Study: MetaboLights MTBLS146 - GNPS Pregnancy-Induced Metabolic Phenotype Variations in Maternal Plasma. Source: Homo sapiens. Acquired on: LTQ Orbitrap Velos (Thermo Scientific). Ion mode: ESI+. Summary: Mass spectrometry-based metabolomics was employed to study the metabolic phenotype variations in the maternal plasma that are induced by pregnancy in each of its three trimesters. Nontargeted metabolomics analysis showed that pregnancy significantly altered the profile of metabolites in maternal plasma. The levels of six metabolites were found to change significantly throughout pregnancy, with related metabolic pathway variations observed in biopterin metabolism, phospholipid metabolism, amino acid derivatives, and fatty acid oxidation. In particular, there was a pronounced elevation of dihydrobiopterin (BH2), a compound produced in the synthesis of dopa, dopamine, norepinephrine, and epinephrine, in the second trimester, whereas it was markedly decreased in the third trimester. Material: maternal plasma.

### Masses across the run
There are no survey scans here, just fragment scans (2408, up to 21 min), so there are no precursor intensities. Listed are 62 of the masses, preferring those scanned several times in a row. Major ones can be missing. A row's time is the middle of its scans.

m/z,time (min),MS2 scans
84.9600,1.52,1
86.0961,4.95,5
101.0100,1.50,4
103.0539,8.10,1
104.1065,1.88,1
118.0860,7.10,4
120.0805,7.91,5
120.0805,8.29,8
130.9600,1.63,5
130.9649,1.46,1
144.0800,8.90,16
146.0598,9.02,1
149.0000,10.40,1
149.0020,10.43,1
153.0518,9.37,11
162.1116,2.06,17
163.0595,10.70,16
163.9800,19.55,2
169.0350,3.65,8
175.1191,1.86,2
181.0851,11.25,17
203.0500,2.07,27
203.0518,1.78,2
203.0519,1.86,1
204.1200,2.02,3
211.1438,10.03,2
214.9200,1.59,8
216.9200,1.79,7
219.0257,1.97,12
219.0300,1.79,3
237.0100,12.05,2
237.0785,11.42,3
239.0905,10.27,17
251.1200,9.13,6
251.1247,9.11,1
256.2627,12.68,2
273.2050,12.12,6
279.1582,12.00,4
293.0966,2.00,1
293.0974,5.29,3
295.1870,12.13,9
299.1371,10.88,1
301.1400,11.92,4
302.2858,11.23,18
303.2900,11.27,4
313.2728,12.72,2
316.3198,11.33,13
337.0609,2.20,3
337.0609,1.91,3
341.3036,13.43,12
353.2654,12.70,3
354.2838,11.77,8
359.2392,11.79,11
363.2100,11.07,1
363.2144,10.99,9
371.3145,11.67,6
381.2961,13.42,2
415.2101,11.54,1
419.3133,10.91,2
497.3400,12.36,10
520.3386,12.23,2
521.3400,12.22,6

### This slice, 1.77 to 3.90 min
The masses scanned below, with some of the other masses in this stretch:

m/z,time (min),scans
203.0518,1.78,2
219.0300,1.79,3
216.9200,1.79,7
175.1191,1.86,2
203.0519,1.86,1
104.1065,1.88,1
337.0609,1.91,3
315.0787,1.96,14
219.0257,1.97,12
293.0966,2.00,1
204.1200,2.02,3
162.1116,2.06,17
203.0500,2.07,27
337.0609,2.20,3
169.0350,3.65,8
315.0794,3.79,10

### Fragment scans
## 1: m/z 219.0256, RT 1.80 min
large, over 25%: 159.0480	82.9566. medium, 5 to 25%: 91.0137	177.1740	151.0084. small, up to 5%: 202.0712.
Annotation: Likely inorganic or metal-containing ion. This scan alone may not settle the call.

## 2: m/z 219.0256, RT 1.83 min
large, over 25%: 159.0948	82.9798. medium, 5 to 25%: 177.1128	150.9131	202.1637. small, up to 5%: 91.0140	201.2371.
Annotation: Likely inorganic or metal-containing ion. This scan alone may not settle the call.

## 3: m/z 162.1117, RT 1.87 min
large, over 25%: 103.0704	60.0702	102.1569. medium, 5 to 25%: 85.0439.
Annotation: Best ion formula, uncertain: C7H16NO3+. This scan alone may not settle the call. Some main peaks are unassigned, so the spectrum may be mixed.

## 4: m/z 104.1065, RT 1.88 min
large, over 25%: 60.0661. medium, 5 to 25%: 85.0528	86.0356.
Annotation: Best ion formula, uncertain: C5H14NO+. This scan alone may not settle the call. Some main peaks are unassigned, so the spectrum may be mixed.

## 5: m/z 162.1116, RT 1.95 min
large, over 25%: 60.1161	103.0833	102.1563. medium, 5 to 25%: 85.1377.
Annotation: Best ion formula, uncertain: C7H16NO3+. This scan alone may not settle the call. Some main peaks are unassigned, so the spectrum may be mixed.

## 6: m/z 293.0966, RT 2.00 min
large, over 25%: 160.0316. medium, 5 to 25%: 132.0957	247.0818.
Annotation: Ion formula C10H17N2O8+; adduct and structure open. This scan alone may not settle the call.

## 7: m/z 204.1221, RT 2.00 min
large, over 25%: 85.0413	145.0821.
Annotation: Ion formula C9H18NO4+; adduct and structure open. This scan alone may not settle the call. Some main peaks are unassigned, so the spectrum may be mixed.

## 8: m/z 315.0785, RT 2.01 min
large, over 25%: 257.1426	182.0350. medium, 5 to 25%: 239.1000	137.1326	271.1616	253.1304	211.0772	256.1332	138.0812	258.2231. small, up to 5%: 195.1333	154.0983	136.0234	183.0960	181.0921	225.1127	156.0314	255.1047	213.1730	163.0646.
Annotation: Best ion formula, uncertain: C10H16N2NaO8+. This scan alone may not settle the call. Some main peaks are unassigned, so the spectrum may be mixed.

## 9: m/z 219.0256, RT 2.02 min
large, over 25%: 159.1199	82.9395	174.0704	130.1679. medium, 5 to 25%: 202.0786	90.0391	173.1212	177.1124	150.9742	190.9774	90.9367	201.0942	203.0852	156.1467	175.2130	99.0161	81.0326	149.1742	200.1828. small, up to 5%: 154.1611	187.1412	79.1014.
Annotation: Likely inorganic or metal-containing ion. This scan alone may not settle the call.

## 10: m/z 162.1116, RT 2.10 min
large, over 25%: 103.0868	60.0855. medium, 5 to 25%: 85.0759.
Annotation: Best ion formula, uncertain: C7H16NO3+. This scan alone may not settle the call. Some main peaks are unassigned, so the spectrum may be mixed.

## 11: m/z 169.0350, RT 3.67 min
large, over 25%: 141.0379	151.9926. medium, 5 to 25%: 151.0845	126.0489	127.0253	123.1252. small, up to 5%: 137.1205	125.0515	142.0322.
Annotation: Best ion formula, uncertain: C5H5N4O3+. This scan alone may not settle the call.

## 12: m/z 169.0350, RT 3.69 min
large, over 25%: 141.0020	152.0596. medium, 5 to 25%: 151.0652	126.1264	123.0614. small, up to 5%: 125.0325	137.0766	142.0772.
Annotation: Ion formula C5H5N4O3+; adduct and structure open. This scan alone may not settle the call. Some main peaks are unassigned, so the spectrum may be mixed.

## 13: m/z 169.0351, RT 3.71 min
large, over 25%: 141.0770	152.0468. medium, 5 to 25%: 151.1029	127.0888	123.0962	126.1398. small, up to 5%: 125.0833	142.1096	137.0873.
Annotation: Ion formula C5H5N4O3+; adduct and structure open. This scan alone may not settle the call. Some main peaks are unassigned, so the spectrum may be mixed.

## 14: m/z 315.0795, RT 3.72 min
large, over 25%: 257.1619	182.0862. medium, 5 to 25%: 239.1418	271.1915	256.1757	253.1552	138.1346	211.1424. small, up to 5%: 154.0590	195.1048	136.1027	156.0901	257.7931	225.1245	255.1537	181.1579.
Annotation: Best ion formula, uncertain: C10H16N2NaO8+. This scan alone may not settle the call. Some main peaks are unassigned, so the spectrum may be mixed.

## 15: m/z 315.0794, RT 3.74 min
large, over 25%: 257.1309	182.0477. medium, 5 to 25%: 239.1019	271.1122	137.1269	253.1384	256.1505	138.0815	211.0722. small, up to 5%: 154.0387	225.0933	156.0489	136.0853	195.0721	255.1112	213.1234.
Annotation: Best ion formula, uncertain: C10H16N2NaO8+. This scan alone may not settle the call. Some main peaks are unassigned, so the spectrum may be mixed.

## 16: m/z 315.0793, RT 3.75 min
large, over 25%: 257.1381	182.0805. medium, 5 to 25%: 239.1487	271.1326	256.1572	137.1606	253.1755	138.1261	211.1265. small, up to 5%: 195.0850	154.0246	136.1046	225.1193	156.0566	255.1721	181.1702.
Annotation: Ion formula C10H16N2NaO8+; adduct and structure open. This scan alone may not settle the call. Some main peaks are unassigned, so the spectrum may be mixed.

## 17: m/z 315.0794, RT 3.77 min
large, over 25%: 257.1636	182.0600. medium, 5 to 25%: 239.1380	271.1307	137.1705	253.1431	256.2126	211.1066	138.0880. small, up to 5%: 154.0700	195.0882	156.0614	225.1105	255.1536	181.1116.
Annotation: Ion formula C10H16N2NaO8+; adduct and structure open. This scan alone may not settle the call. Some main peaks are unassigned, so the spectrum may be mixed.

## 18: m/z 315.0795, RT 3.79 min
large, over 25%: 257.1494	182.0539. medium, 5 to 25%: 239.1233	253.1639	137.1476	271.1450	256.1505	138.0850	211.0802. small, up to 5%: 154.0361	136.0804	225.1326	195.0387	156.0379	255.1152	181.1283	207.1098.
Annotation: Ion formula C10H16N2NaO8+; adduct and structure open. This scan alone may not settle the call. Some main peaks are unassigned, so the spectrum may be mixed.

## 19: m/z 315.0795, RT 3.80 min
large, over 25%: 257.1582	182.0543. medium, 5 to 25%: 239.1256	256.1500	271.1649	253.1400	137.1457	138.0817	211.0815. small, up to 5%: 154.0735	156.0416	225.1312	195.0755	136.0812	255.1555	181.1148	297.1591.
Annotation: Ion formula C10H16N2NaO8+; adduct and structure open. This scan alone may not settle the call. Some main peaks are unassigned, so the spectrum may be mixed.

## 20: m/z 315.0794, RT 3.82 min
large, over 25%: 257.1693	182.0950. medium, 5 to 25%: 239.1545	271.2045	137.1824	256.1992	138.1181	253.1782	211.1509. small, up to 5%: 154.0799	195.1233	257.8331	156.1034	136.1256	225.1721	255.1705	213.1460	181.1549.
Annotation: Best ion formula, uncertain: C10H16N2NaO8+. This scan alone may not settle the call. Some main peaks are unassigned, so the spectrum may be mixed.

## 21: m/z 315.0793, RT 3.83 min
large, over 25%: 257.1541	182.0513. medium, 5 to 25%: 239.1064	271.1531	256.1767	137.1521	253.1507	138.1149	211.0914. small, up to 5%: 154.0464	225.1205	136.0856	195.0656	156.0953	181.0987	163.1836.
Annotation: Ion formula C10H16N2NaO8+; adduct and structure open. This scan alone may not settle the call. Some main peaks are unassigned, so the spectrum may be mixed.

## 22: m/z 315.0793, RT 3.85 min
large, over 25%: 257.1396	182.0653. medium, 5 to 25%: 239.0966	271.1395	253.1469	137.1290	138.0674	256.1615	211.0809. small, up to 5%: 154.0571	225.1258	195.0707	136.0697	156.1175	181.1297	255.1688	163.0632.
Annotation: Best ion formula, uncertain: C10H16N2NaO8+. This scan alone may not settle the call. Some main peaks are unassigned, so the spectrum may be mixed.

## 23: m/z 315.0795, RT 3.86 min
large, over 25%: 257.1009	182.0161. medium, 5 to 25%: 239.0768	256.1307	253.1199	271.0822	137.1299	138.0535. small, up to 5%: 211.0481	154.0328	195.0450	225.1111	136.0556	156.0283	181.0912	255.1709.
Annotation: Best ion formula, uncertain: C10H16N2NaO8+. This scan alone may not settle the call. Some main peaks are unassigned, so the spectrum may be mixed.

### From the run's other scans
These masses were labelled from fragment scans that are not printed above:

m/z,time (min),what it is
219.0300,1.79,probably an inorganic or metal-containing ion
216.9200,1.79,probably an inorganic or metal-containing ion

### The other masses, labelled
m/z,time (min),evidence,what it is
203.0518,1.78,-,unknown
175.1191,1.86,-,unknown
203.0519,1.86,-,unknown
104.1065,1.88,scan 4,tentatively C5H14NO+ (the spectrum may be mixed)
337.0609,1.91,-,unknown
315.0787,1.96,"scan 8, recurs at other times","tentatively C10H16N2NaO8+ (the spectrum may be mixed) (perhaps background, or a peak's tail)"
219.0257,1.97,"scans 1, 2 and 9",probably an inorganic or metal-containing ion
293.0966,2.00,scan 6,probably C10H17N2O8+
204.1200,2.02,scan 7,probably C9H18NO4+ (the spectrum may be mixed)
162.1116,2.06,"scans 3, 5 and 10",tentatively C7H16NO3+ (the spectrum may be mixed)
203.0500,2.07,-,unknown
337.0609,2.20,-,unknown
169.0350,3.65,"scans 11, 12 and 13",tentatively C5H5N4O3+
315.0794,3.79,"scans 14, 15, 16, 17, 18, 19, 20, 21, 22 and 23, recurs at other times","tentatively C10H16N2NaO8+ (the spectrum may be mixed) (perhaps background, or a peak's tail)"